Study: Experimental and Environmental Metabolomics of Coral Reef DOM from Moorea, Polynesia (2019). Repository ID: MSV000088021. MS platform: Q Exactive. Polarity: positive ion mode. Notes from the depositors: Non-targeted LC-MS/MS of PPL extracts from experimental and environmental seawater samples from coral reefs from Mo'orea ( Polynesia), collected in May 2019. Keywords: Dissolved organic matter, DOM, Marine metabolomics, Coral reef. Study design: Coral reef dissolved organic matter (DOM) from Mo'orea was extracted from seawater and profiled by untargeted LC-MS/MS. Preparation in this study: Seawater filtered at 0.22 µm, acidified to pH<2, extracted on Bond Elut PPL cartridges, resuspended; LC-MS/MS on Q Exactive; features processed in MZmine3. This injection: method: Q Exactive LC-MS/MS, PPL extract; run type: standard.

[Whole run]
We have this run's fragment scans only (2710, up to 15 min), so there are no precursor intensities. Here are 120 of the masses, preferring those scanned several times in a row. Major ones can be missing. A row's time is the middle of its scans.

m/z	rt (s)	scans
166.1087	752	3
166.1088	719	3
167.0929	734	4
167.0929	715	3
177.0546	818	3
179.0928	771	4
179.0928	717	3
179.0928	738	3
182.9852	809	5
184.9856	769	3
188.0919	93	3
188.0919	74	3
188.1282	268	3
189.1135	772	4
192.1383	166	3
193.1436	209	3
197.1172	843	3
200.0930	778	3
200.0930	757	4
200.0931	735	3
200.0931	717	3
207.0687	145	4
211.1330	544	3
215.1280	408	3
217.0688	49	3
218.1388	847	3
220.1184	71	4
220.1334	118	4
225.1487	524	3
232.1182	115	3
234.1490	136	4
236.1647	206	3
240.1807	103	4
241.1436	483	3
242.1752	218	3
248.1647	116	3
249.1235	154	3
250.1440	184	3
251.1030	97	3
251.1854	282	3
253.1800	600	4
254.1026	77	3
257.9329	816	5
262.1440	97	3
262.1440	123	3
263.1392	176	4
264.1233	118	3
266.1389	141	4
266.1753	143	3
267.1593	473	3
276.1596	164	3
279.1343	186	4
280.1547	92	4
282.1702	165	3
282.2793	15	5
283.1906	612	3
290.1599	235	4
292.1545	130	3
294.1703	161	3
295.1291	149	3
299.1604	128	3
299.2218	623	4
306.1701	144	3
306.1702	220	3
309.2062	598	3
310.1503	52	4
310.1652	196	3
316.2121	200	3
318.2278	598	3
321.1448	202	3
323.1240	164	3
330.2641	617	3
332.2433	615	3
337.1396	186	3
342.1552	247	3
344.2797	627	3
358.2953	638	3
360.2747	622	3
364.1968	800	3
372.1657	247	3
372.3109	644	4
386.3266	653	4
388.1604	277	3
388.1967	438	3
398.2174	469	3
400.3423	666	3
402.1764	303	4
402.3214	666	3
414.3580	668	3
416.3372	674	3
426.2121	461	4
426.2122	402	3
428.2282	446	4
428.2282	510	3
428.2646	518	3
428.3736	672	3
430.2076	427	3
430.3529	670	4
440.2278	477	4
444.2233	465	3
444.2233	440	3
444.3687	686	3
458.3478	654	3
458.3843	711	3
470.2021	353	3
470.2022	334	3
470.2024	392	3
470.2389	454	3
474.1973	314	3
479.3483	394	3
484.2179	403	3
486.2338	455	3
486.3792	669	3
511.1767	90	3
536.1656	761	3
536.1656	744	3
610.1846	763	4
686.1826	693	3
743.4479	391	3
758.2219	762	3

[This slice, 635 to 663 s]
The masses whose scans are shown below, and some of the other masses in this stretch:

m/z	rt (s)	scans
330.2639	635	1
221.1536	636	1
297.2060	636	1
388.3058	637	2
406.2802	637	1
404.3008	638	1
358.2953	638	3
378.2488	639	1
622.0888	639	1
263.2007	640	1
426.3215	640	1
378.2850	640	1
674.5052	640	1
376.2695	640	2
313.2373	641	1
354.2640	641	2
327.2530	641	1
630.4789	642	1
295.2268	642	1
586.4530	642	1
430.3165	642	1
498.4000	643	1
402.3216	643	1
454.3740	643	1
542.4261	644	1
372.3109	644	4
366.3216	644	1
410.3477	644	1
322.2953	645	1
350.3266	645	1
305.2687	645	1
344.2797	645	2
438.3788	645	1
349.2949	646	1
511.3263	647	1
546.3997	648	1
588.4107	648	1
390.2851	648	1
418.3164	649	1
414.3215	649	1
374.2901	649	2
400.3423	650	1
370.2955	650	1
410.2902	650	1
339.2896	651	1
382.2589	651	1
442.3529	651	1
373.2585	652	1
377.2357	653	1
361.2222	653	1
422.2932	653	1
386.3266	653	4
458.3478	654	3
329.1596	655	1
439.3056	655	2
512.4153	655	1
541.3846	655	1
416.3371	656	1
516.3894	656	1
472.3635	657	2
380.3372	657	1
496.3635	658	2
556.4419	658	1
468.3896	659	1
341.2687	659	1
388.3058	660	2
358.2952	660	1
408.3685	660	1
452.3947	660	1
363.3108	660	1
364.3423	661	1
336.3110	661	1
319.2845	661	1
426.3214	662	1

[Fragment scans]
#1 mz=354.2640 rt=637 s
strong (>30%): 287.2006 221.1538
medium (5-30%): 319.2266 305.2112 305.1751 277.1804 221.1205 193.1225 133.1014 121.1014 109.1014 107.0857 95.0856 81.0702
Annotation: C20H36NO4+; most likely C20H32O4 as [M+NH4]+. No structure assigned. Estimated probability 0.96.
Annotated peaks: 319.2266 C20H31O3+ (loss of H2O + NH3) | 305.2112 C19H29O3+ | 287.2006 C19H27O2+ | 277.1804 C17H25O3+ | 221.1538 C14H21O2+ (loss of C6H15NO2) | 193.1225 C12H17O2+ (loss of C8H19NO2) | 133.1014 C10H13+ | 121.1014 C9H13+ | 109.1014 C8H13+ | 107.0857 C8H11+ | 95.0856 C7H11+ | 81.0702 C6H9+

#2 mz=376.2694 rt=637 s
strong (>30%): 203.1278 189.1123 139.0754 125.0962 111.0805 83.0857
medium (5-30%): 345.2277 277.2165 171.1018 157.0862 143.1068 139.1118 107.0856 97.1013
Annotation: Composition C19H38NO6+; not identified further. Estimated probability 1.00.
Annotated peaks: 345.2277 C18H33O6+ (loss of CH5N) | 277.2165 C18H29O2+ | 203.1278 C10H19O4+ (loss of C9H19NO2) | 189.1123 C9H17O4+ (loss of C10H21NO2) | 171.1018 C9H15O3+ | 157.0862 C8H13O3+ | 143.1068 C8H15O2+ | 139.1118 C9H15O+ | 139.0754 C8H11O2+ | 125.0962 C8H13O+ | 111.0805 C7H11O+ | 107.0856 C8H11+ | 97.1013 C7H13+ | 83.0857 C6H11+

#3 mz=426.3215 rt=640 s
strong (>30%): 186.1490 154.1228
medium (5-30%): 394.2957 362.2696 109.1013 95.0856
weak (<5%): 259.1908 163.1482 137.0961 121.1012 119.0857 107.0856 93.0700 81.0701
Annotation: Composition C24H44NO5+; not identified further. Estimated probability 1.00.
Annotated peaks: 394.2957 C23H40NO4+ (loss of CH4O) | 362.2696 C22H36NO3+ | 186.1490 C10H20NO2+ | 154.1228 C9H16NO+ | 109.1013 C8H13+ | 95.0856 C7H11+ | 81.0701 C6H9+

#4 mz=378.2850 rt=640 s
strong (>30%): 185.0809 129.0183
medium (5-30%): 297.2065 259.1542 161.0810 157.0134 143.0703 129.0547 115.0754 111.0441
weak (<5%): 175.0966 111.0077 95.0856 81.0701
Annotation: C19H40NO6+; most likely C19H36O6 as [M+NH4]+. No structure assigned. Estimated probability 0.92.
Annotated peaks: 297.2065 C17H29O4+ | 185.0809 C9H13O4+ | 161.0810 C7H13O4+ | 143.0703 C7H11O3+ | 129.0547 C6H9O3+ | 129.0183 C5H5O4+ | 115.0754 C6H11O2+ | 111.0441 C6H7O2+ | 111.0077 C5H3O3+ | 95.0856 C7H11+ | 81.0701 C6H9+

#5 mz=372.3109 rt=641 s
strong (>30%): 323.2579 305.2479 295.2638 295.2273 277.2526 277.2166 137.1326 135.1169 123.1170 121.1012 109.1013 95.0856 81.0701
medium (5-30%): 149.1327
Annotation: Composition C21H42NO4+; not identified further. Estimated probability 1.00.
Annotated peaks: 323.2579 C20H35O3+ | 305.2479 C20H33O2+ | 295.2638 C19H35O2+ (loss of C2H7NO2) | 295.2273 C18H31O3+ | 277.2526 C19H33O+ | 277.2166 C18H29O2+ | 149.1327 C11H17+ | 137.1326 C10H17+ | 135.1169 C10H15+ | 123.1170 C9H15+ | 121.1012 C9H13+ | 109.1013 C8H13+ | 95.0856 C7H11+ | 81.0701 C6H9+

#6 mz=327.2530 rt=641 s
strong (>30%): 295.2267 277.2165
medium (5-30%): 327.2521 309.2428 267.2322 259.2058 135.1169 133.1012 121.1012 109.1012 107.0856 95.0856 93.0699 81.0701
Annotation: C19H35O4+; most likely C19H34O4 as [M+H]+. No structure assigned. Estimated probability 0.96.
Annotated peaks: 327.2521 C19H35O4+ (precursor) | 309.2428 C19H33O3+ (loss of H2O) | 295.2267 C18H31O3+ (loss of CH4O) | 277.2165 C18H29O2+ | 267.2322 C17H31O2+ (loss of C2H4O2) | 259.2058 C18H27O+ | 135.1169 C10H15+ (loss of C9H20O4) | 133.1012 C10H13+ | 121.1012 C9H13+ | 109.1012 C8H13+ | 107.0856 C8H11+ | 95.0856 C7H11+ | 93.0699 C7H9+ | 81.0701 C6H9+
Possible structures for C19H34O4 [M+H]+ (probability): methyl 9,12-dioxooctadecanoate, CCCCCCC(=O)CCC(=O)CCCCCCCC(=O)OC 0.22 | methyl 8,11-dioxooctadecanoate, CCCCCCCC(=O)CCC(=O)CCCCCCC(=O)OC 0.03 | other 0.75

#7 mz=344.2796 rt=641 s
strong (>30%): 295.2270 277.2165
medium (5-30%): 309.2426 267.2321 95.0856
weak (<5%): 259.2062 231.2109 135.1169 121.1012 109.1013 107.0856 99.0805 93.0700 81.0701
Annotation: Comes out with scan 6, and together they fit one molecule, C19H34O4, as [M+H]+ there and [M+NH4]+ here. The ion is then C19H38NO4+.
Annotated peaks: 309.2426 C19H33O3+ (loss of H2O + NH3) | 295.2270 C18H31O3+ | 277.2165 C18H29O2+ | 267.2321 C17H31O2+ (loss of C2H7NO2) | 231.2109 C17H27+ | 135.1169 C10H15+ | 121.1012 C9H13+ | 109.1013 C8H13+ | 95.0856 C7H11+ | 81.0701 C6H9+

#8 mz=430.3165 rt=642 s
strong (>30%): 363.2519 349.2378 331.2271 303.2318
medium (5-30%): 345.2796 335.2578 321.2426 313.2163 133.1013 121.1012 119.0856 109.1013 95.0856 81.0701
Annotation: C23H44NO6+; most likely C23H40O6 as [M+NH4]+. No structure assigned. Estimated probability 0.99.
Annotated peaks: 349.2378 C21H33O4+ | 335.2578 C21H35O3+ | 331.2271 C21H31O3+ | 321.2426 C20H33O3+ | 313.2163 C21H29O2+ | 303.2318 C20H31O2+ | 133.1013 C10H13+ | 121.1012 C9H13+ | 119.0856 C9H11+ | 109.1013 C8H13+ | 95.0856 C7H11+ | 81.0701 C6H9+

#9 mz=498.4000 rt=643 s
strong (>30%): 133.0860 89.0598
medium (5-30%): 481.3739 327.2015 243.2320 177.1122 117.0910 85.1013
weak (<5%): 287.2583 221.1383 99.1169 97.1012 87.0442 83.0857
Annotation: C25H56NO8+; most likely C25H52O8 as [M+NH4]+. No structure assigned. Estimated probability 0.99. Class: Organooxygen compounds.
Annotated peaks: 481.3739 C25H53O8+ (loss of NH3) | 327.2015 C14H31O8+ (loss of C11H25N) | 243.2320 C15H31O2+ | 177.1122 C8H17O4+ | 133.0860 C6H13O3+ | 117.0910 C6H13O2+ | 97.1012 C7H13+ | 89.0598 C4H9O2+ | 85.1013 C6H13+
Possible structures for C25H52O8 [M+NH4]+ (probability): CCCCCCCCCCCOCCOCCOCCOCCOCCOCCOCCO 0.55 | other 0.45

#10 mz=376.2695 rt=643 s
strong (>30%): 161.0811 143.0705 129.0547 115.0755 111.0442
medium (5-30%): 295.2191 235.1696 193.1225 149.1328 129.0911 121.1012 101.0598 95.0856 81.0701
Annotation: C19H38NO6+; most likely C19H34O6 as [M+NH4]+. No structure assigned. Estimated probability 0.95.
Annotated peaks: 193.1225 C12H17O2+ | 161.0811 C7H13O4+ | 149.1328 C11H17+ | 143.0705 C7H11O3+ | 129.0911 C7H13O2+ | 129.0547 C6H9O3+ | 121.1012 C9H13+ | 115.0755 C6H11O2+ | 111.0442 C6H7O2+ | 101.0598 C5H9O2+ | 95.0856 C7H11+ | 81.0701 C6H9+

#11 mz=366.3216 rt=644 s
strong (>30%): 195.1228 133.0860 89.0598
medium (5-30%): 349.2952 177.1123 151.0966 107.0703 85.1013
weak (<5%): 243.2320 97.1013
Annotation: C19H44NO5+; most likely C19H40O5 as [M+NH4]+. No structure assigned. Estimated probability 0.99. Class: Organooxygen compounds.
Annotated peaks: 349.2952 C19H41O5+ (loss of NH3) | 195.1228 C8H19O5+ (loss of C11H25N) | 151.0966 C6H15O4+ | 107.0703 C4H11O3+ | 85.1013 C6H13+
Possible structures for C19H40O5 [M+NH4]+ (probability): 2-[2-[2-(2-undecoxyethoxy)ethoxy]ethoxy]ethanol, CCCCCCCCCCCOCCOCCOCCOCCO 0.49 | other 0.51

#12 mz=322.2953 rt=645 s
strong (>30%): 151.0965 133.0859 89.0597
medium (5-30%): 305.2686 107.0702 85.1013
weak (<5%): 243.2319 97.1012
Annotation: Tentatively 2-[2-(2-undecoxyethoxy)ethoxy]ethanol, CCCCCCCCCCCOCCOCCOCCO or a related isomer (C17H36O4, [M+NH4]+). Estimated probability 0.69. Class: Organooxygen compounds.
Annotated peaks: 305.2686 C17H37O4+ (loss of NH3) | 151.0965 C6H15O4+ (loss of C11H25N) | 107.0702 C4H11O3+ | 85.1013 C6H13+

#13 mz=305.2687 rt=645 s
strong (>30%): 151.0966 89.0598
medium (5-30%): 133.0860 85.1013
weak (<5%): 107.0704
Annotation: Appears at about the same time as scan 12, and together they fit one molecule, C17H36O4, as [M+NH4]+ there and [M+H]+ here. The ion is then C17H37O4+.
Annotated peaks: 151.0966 C6H15O4+ (loss of C11H22) | 85.1013 C6H13+

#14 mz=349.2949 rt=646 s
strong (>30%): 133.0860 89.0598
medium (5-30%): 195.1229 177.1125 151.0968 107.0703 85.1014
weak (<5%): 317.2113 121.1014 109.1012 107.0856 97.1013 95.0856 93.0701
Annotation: Elutes with scan 11, and the two masses fit one molecule, C19H40O5, as [M+NH4]+ there and [M+H]+ here. So this ion is probably C19H41O5+.
Annotated peaks: 195.1229 C8H19O5+ (loss of C11H22) | 151.0968 C6H15O4+ (loss of C13H26O) | 107.0703 C4H11O3+ | 85.1014 C6H13+

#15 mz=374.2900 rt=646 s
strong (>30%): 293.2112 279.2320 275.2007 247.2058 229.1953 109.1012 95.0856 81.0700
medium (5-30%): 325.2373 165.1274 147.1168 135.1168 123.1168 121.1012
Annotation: C20H40NO5+; most likely C20H36O5 as [M+NH4]+. No structure assigned. Estimated probability 0.99.
Annotated peaks: 325.2373 C19H33O4+ | 293.2112 C18H29O3+ | 279.2320 C18H31O2+ | 275.2007 C18H27O2+ | 247.2058 C17H27O+ | 229.1953 C17H25+ | 165.1274 C11H17O+ | 147.1168 C11H15+ | 135.1168 C10H15+ | 123.1168 C9H15+ | 121.1012 C9H13+ | 109.1012 C8H13+ | 95.0856 C7H11+ | 81.0700 C6H9+

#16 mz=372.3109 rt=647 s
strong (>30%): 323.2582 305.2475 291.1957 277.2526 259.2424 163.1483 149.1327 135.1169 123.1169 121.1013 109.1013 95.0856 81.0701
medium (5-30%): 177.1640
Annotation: C21H42NO4+; most likely C21H38O4 as [M+NH4]+. No structure assigned. Estimated probability 0.99.
Annotated peaks: 323.2582 C20H35O3+ | 305.2475 C20H33O2+ | 277.2526 C19H33O+ | 259.2424 C19H31+ | 177.1640 C13H21+ | 163.1483 C12H19+ | 149.1327 C11H17+ | 135.1169 C10H15+ | 123.1169 C9H15+ | 121.1013 C9H13+ | 109.1013 C8H13+ | 95.0856 C7H11+ | 81.0701 C6H9+

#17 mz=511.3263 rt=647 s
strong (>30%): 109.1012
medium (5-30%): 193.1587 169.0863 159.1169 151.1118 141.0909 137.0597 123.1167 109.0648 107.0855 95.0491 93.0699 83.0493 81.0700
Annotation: C28H47O8+; most likely C28H46O8 as [M+H]+. No structure assigned. Estimated probability 0.93.
Annotated peaks: 193.1587 C13H21O+ | 169.0863 C9H13O3+ | 159.1169 C12H15+ | 151.1118 C10H15O+ | 141.0909 C8H13O2+ | 137.0597 C8H9O2+ | 123.1167 C9H15+ | 109.1012 C8H13+ | 109.0648 C7H9O+ | 107.0855 C8H11+ | 95.0491 C6H7O+ | 93.0699 C7H9+ | 83.0493 C5H7O+ | 81.0700 C6H9+

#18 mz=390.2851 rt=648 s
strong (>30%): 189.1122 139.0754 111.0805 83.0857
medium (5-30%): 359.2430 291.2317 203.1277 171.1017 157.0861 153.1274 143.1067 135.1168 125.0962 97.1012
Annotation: Composition C20H40NO6+; not identified further. Estimated probability 0.99.
Annotated peaks: 359.2430 C19H35O6+ (loss of CH5N) | 291.2317 C19H31O2+ | 203.1277 C10H19O4+ (loss of C10H21NO2) | 189.1122 C9H17O4+ | 171.1017 C9H15O3+ | 157.0861 C8H13O3+ | 153.1274 C10H17O+ | 143.1067 C8H15O2+ | 139.0754 C8H11O2+ | 135.1168 C10H15+ | 125.0962 C8H13O+ | 111.0805 C7H11O+ | 97.1012 C7H13+ | 83.0857 C6H11+

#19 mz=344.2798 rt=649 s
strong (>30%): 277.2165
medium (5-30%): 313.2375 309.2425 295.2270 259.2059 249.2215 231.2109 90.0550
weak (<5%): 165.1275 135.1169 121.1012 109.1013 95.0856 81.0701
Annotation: Elutes with scan 6, and together they fit one molecule, C19H34O4, as [M+H]+ there and [M+NH4]+ here. That would make the ion C19H38NO4+.
Annotated peaks: 313.2375 C18H33O4+ (loss of CH5N) | 309.2425 C19H33O3+ (loss of H2O + NH3) | 295.2270 C18H31O3+ | 277.2165 C18H29O2+ | 259.2059 C18H27O+ | 249.2215 C17H29O+ | 231.2109 C17H27+ | 95.0856 C7H11+

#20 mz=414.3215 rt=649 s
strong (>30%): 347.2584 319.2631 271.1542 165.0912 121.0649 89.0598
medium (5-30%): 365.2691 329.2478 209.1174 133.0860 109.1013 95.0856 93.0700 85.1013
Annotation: Composition C23H44NO5+; not identified further. Estimated probability 1.00.
Annotated peaks: 365.2691 C22H37O4+ | 347.2584 C22H35O3+ | 329.2478 C22H33O2+ | 319.2631 C21H35O2+ | 271.1542 C14H23O5+ (loss of C9H21N) | 209.1174 C12H17O3+ | 165.0912 C10H13O2+ | 121.0649 C8H9O+ | 109.1013 C8H13+ | 95.0856 C7H11+ | 93.0700 C7H9+ | 85.1013 C6H13+

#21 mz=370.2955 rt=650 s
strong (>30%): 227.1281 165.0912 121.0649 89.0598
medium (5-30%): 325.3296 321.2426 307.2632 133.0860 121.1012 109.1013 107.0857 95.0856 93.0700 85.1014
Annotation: C21H40NO4+; most likely C21H36O4 as [M+NH4]+. No structure assigned. Estimated probability 0.94. Class: Phenol ethers.
Annotated peaks: 321.2426 C20H33O3+ | 307.2632 C20H35O2+ (loss of CH5NO2) | 227.1281 C12H19O4+ (loss of C9H21N) | 165.0912 C10H13O2+ | 121.1012 C9H13+ | 121.0649 C8H9O+ | 109.1013 C8H13+ | 107.0857 C8H11+ | 95.0856 C7H11+ | 93.0700 C7H9+ | 85.1014 C6H13+
Possible structures for C21H36O4 [M+NH4]+ (probability): CCCCCCC(C)(C)c1ccc(OCCOCCOCCO)cc1 0.29 | other 0.71

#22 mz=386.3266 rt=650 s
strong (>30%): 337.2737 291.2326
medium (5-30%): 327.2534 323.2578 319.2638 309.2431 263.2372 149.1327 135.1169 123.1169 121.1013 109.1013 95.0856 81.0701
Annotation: Composition C22H44NO4+; not identified further. Estimated probability 0.99.
Annotated peaks: 337.2737 C21H37O3+ | 327.2534 C19H35O4+ (loss of C3H9N) | 323.2578 C20H35O3+ | 319.2638 C21H35O2+ | 309.2431 C19H33O3+ | 291.2326 C19H31O2+ | 149.1327 C11H17+ | 135.1169 C10H15+ | 123.1169 C9H15+ | 121.1013 C9H13+ | 109.1013 C8H13+ | 95.0856 C7H11+ | 81.0701 C6H9+

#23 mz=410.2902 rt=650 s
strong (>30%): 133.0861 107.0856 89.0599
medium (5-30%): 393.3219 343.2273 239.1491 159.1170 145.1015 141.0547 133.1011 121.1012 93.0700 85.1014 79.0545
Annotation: C23H40NO5+; most likely C23H36O5 as [M+NH4]+. No structure assigned. Estimated probability 0.99.
Annotated peaks: 343.2273 C22H31O3+ | 159.1170 C12H15+ | 145.1015 C11H13+ | 141.0547 C7H9O3+ | 133.1011 C10H13+ | 121.1012 C9H13+ | 107.0856 C8H11+ | 93.0700 C7H9+ | 85.1014 C6H13+ | 79.0545 C6H7+

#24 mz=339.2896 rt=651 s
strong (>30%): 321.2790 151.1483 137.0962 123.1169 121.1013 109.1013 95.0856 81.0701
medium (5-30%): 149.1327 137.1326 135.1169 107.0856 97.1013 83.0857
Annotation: Composition C21H39O3+; not identified further. Estimated probability 0.99.
Annotated peaks: 321.2790 C21H37O2+ (loss of H2O) | 151.1483 C11H19+ (loss of C10H20O3) | 149.1327 C11H17+ (loss of C10H22O3) | 137.1326 C10H17+ | 137.0962 C9H13O+ | 135.1169 C10H15+ | 123.1169 C9H15+ | 121.1013 C9H13+ | 109.1013 C8H13+ | 107.0856 C8H11+ | 97.1013 C7H13+ | 95.0856 C7H11+ | 83.0857 C6H11+ | 81.0701 C6H9+

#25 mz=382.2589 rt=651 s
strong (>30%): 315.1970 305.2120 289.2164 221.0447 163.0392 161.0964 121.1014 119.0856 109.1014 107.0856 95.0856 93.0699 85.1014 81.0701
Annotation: C21H36NO5+; most likely C21H32O5 as [M+NH4]+. No structure assigned. Estimated probability 0.96.
Annotated peaks: 305.2120 C19H29O3+ (loss of C2H7NO2) | 289.2164 C19H29O2+ (loss of C2H7NO3) | 163.0392 C9H7O3+ | 161.0964 C11H13O+ | 121.1014 C9H13+ | 119.0856 C9H11+ | 109.1014 C8H13+ | 107.0856 C8H11+ | 95.0856 C7H11+ | 93.0699 C7H9+ | 85.1014 C6H13+ | 81.0701 C6H9+

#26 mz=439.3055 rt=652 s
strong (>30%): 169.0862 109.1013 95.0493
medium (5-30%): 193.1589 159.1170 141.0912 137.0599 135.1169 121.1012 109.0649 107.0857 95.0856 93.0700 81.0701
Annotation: C25H43O6+; most likely C25H42O6 as [M+H]+. No structure assigned. Estimated probability 0.96.
Annotated peaks: 193.1589 C13H21O+ | 169.0862 C9H13O3+ | 159.1170 C12H15+ | 141.0912 C8H13O2+ | 137.0599 C8H9O2+ | 135.1169 C10H15+ | 121.1012 C9H13+ | 109.1013 C8H13+ | 109.0649 C7H9O+ | 107.0857 C8H11+ | 95.0856 C7H11+ | 95.0493 C6H7O+ | 93.0700 C7H9+ | 81.0701 C6H9+

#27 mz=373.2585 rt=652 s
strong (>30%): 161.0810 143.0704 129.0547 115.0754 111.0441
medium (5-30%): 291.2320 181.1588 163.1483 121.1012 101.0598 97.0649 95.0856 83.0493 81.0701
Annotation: C20H37O6+; most likely C20H36O6 as [M+H]+. No structure assigned. Estimated probability 1.00. Class: Fatty Acyls.
Annotated peaks: 291.2320 C19H31O2+ | 181.1588 C12H21O+ (loss of C8H16O5) | 163.1483 C12H19+ | 161.0810 C7H13O4+ | 143.0704 C7H11O3+ | 129.0547 C6H9O3+ | 121.1012 C9H13+ | 115.0754 C6H11O2+ | 111.0441 C6H7O2+ | 101.0598 C5H9O2+ | 97.0649 C6H9O+ | 95.0856 C7H11+ | 83.0493 C5H7O+ | 81.0701 C6H9+

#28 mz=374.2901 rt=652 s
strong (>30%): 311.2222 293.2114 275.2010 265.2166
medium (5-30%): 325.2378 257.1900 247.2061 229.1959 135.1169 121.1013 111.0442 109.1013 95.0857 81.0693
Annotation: C20H40NO5+; most likely C20H36O5 as [M+NH4]+. No structure assigned. Estimated probability 0.97.
Annotated peaks: 325.2378 C19H33O4+ | 311.2222 C18H31O4+ | 293.2114 C18H29O3+ | 275.2010 C18H27O2+ | 265.2166 C17H29O2+ | 257.1900 C18H25O+ | 247.2061 C17H27O+ | 229.1959 C17H25+ | 135.1169 C10H15+ | 121.1013 C9H13+ | 111.0442 C6H7O2+ | 109.1013 C8H13+ | 95.0857 C7H11+ | 81.0693 C6H9+

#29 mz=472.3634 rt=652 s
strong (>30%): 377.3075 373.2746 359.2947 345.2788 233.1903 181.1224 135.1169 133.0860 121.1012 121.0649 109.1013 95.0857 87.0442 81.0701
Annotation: C26H50NO6+; most likely C26H46O6 as [M+NH4]+. No structure assigned. Estimated probability 0.90.
Annotated peaks: 373.2746 C24H37O3+ | 359.2947 C24H39O2+ | 345.2788 C23H37O2+ | 233.1903 C16H25O+ | 181.1224 C11H17O2+ | 135.1169 C10H15+ | 121.1012 C9H13+ | 121.0649 C8H9O+ | 109.1013 C8H13+ | 95.0857 C7H11+ | 87.0442 C4H7O2+ | 81.0701 C6H9+

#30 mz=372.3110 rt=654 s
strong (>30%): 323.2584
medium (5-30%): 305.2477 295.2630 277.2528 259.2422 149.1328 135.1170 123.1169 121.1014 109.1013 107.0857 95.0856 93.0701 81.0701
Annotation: Composition C21H42NO4+; not identified further. Estimated probability 1.00.
Annotated peaks: 323.2584 C20H35O3+ | 305.2477 C20H33O2+ | 295.2630 C19H35O2+ (loss of C2H7NO2) | 277.2528 C19H33O+ | 259.2422 C19H31+ | 149.1328 C11H17+ | 135.1170 C10H15+ | 123.1169 C9H15+ | 121.1014 C9H13+ | 109.1013 C8H13+ | 107.0857 C8H11+ | 95.0856 C7H11+ | 93.0701 C7H9+ | 81.0701 C6H9+

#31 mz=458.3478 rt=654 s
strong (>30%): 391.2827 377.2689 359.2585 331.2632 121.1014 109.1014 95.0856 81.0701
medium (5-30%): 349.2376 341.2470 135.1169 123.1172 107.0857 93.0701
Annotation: C25H48NO6+; most likely C25H44O6 as [M+NH4]+. No structure assigned. Estimated probability 0.98.
Annotated peaks: 377.2689 C23H37O4+ | 359.2585 C23H35O3+ | 341.2470 C23H33O2+ | 331.2632 C22H35O2+ | 135.1169 C10H15+ | 123.1172 C9H15+ | 121.1014 C9H13+ | 109.1014 C8H13+ | 107.0857 C8H11+ | 95.0856 C7H11+ | 93.0701 C7H9+ | 81.0701 C6H9+

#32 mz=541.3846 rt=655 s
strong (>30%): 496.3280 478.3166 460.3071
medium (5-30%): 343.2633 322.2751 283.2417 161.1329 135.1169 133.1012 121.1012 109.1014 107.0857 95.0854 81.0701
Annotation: Best ion formula, uncertain: C29H53N2O7+. Estimated probability 0.51.
Annotated peaks: 496.3280 C27H46NO7+ (loss of C2H7N) | 478.3166 C27H44NO6+ | 460.3071 C27H42NO5+ | 322.2751 C20H36NO2+ | 283.2417 C21H31+ | 161.1329 C12H17+ | 135.1169 C10H15+ | 133.1012 C10H13+ | 121.1012 C9H13+ | 109.1014 C8H13+ | 107.0857 C8H11+ | 95.0854 C7H11+ | 81.0701 C6H9+

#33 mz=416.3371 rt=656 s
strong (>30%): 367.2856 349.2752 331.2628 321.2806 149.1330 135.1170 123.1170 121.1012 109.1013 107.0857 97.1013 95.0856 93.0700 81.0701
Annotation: C23H46NO5+; most likely C23H42O5 as [M+NH4]+. No structure assigned. Estimated probability 0.96.
Annotated peaks: 367.2856 C22H39O4+ | 331.2628 C22H35O2+ | 149.1330 C11H17+ | 135.1170 C10H15+ | 123.1170 C9H15+ | 121.1012 C9H13+ | 109.1013 C8H13+ | 107.0857 C8H11+ | 97.1013 C7H13+ | 95.0856 C7H11+ | 93.0700 C7H9+ | 81.0701 C6H9+

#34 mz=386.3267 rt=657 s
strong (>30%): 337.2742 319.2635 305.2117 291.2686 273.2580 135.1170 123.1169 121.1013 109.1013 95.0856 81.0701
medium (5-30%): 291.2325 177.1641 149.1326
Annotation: C22H44NO4+; most likely C22H40O4 as [M+NH4]+. No structure assigned. Estimated probability 0.99. Class: Fatty Acyls.
Annotated peaks: 337.2742 C21H37O3+ | 319.2635 C21H35O2+ | 291.2686 C20H35O+ | 291.2325 C19H31O2+ | 273.2580 C20H33+ | 177.1641 C13H21+ | 149.1326 C11H17+ | 135.1170 C10H15+ | 123.1169 C9H15+ | 121.1013 C9H13+ | 109.1013 C8H13+ | 95.0856 C7H11+ | 81.0701 C6H9+

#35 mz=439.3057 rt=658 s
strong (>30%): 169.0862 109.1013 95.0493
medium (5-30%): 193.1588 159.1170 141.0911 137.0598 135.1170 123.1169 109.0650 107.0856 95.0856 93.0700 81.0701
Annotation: Composition C25H43O6+; not identified further. Estimated probability 0.99.
Annotated peaks: 193.1588 C13H21O+ | 169.0862 C9H13O3+ | 159.1170 C12H15+ | 141.0911 C8H13O2+ | 137.0598 C8H9O2+ | 135.1170 C10H15+ | 123.1169 C9H15+ | 109.1013 C8H13+ | 109.0650 C7H9O+ | 107.0856 C8H11+ | 95.0856 C7H11+ | 95.0493 C6H7O+ | 93.0700 C7H9+ | 81.0701 C6H9+

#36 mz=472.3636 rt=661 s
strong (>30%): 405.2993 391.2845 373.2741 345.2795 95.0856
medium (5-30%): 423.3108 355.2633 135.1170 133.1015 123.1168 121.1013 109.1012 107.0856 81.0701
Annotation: Composition C26H50NO6+; not identified further. Estimated probability 1.00.
Annotated peaks: 423.3108 C25H43O5+ | 405.2993 C25H41O4+ | 391.2845 C24H39O4+ | 373.2741 C24H37O3+ | 355.2633 C24H35O2+ | 345.2795 C23H37O2+ | 135.1170 C10H15+ | 133.1015 C10H13+ | 123.1168 C9H15+ | 121.1013 C9H13+ | 109.1012 C8H13+ | 107.0856 C8H11+ | 95.0856 C7H11+ | 81.0701 C6H9+

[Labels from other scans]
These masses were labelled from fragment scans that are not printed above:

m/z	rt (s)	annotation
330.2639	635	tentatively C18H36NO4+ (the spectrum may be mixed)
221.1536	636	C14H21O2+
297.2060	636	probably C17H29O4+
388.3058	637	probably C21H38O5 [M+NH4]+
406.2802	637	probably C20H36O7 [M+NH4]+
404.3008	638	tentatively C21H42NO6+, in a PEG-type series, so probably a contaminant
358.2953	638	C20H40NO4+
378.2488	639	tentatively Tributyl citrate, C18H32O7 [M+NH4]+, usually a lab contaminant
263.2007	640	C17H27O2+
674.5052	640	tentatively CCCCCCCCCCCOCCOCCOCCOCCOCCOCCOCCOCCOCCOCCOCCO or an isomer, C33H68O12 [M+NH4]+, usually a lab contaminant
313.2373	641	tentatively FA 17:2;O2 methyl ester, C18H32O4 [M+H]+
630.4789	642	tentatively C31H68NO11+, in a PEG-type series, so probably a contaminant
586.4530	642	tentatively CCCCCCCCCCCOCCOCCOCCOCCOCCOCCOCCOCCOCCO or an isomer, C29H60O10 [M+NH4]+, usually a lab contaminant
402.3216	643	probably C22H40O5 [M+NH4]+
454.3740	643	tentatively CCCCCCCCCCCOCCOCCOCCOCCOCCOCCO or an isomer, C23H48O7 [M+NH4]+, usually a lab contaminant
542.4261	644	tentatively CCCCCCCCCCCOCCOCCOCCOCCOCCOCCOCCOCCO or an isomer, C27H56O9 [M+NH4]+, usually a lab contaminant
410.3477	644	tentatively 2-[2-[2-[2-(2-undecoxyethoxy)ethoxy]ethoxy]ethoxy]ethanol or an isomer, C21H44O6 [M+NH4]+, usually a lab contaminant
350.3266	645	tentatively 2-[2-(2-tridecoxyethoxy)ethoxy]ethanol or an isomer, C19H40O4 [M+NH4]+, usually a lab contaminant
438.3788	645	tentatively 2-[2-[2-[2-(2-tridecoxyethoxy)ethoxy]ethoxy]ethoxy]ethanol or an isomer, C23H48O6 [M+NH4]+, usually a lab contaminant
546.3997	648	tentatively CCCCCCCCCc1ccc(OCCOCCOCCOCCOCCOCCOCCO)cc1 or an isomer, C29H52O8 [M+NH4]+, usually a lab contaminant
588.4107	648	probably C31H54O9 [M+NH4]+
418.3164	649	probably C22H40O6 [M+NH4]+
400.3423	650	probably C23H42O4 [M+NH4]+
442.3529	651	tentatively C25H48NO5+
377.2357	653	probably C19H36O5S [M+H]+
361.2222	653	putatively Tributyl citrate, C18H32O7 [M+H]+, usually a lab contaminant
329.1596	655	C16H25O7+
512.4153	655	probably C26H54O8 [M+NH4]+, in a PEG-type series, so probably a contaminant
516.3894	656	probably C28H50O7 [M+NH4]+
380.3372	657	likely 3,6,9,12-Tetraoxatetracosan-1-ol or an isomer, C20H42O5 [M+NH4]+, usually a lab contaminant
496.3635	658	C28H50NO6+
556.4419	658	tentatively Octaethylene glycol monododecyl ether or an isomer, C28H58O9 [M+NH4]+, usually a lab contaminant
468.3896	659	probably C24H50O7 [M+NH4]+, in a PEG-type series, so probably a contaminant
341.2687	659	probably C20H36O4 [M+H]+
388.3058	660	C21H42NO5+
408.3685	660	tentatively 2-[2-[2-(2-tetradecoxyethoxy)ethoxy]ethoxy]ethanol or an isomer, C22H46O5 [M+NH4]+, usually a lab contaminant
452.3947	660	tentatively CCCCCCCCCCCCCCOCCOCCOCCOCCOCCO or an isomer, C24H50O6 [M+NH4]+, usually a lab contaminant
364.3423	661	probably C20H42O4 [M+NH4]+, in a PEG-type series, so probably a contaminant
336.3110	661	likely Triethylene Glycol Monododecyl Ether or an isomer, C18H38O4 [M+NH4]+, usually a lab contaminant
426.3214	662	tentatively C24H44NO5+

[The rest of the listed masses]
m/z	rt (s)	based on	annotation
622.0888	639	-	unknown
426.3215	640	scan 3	C24H44NO5+
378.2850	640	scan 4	probably C19H36O6 [M+NH4]+
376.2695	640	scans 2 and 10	probably C19H34O6 [M+NH4]+
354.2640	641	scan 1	probably C20H32O4 [M+NH4]+
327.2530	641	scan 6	probably C19H34O4 [M+H]+
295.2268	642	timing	probably [M+H-H2O]+ of the molecule that gives 313.2373 (tentatively FA 17:2;O2 methyl ester)
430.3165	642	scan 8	probably C23H40O6 [M+NH4]+
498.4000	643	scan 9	probably C25H52O8 [M+NH4]+, in a PEG-type series, so probably a contaminant
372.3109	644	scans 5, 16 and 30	probably C21H38O4 [M+NH4]+
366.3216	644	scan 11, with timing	probably [M+NH4]+ of the molecule that gives 349.2949 (C19H40O5)
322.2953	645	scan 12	tentatively 2-[2-(2-undecoxyethoxy)ethoxy]ethanol or an isomer, C17H36O4 [M+NH4]+, usually a lab contaminant
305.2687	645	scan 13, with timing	probably [M+H]+ of the molecule that gives 322.2953 (tentatively 2-[2-(2-undecoxyethoxy)ethoxy]ethanol or an isomer), usually a lab contaminant
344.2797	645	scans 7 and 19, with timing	probably [M+NH4]+ of the molecule that gives 327.2530 (C19H34O4)
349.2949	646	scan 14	probably C19H40O5 [M+H]+
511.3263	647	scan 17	probably C28H46O8 [M+H]+
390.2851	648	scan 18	C20H40NO6+
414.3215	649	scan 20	C23H44NO5+
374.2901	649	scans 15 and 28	probably C20H36O5 [M+NH4]+
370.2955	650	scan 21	probably C21H36O4 [M+NH4]+
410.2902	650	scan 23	probably C23H36O5 [M+NH4]+
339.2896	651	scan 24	C21H39O3+
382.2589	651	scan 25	probably C21H32O5 [M+NH4]+
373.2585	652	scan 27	probably C20H36O6 [M+H]+
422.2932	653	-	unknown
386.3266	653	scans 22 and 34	probably C22H40O4 [M+NH4]+
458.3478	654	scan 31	probably C25H44O6 [M+NH4]+
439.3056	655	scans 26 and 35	probably C25H42O6 [M+H]+
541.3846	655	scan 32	tentatively C29H53N2O7+
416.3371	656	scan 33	probably C23H42O5 [M+NH4]+
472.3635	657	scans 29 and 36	probably C26H46O6 [M+NH4]+
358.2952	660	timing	probably [M+NH4]+ of the molecule that gives 341.2687 (C20H36O4)
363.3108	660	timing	probably [M+H]+ of the molecule that gives 380.3372 (likely 3,6,9,12-Tetraoxatetracosan-1-ol or an isomer), usually a lab contaminant
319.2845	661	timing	probably [M+H]+ of the molecule that gives 336.3110 (likely Triethylene Glycol Monododecyl Ether or an isomer), usually a lab contaminant

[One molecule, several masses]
- At 641 s, 2 masses probably come from one molecule, tentatively FA 17:2;O2 methyl ester (C18H32O4): 313.2373 [M+H]+ and 295.2268 [M+H-H2O]+.
- At 641 s, 2 masses probably come from one molecule, C19H34O4: 327.2530 [M+H]+ and 344.2797 [M+NH4]+.
- At 645 s, 2 masses probably come from one molecule, tentatively 2-[2-(2-undecoxyethoxy)ethoxy]ethanol or an isomer (C17H36O4), usually a lab contaminant: 322.2953 [M+NH4]+ and 305.2687 [M+H]+.
- At 646 s, 2 masses probably come from one molecule, C19H40O5: 349.2949 [M+H]+ and 366.3216 [M+NH4]+.
- At 657 s, 2 masses probably come from one molecule, likely 3,6,9,12-Tetraoxatetracosan-1-ol or an isomer (C20H42O5), usually a lab contaminant: 380.3372 [M+NH4]+ and 363.3108 [M+H]+.
- At 659 s, 2 masses probably come from one molecule, C20H36O4: 341.2687 [M+H]+ and 358.2952 [M+NH4]+.
- At 661 s, 2 masses probably come from one molecule, likely Triethylene Glycol Monododecyl Ether or an isomer (C18H38O4), usually a lab contaminant: 336.3110 [M+NH4]+ and 319.2845 [M+H]+.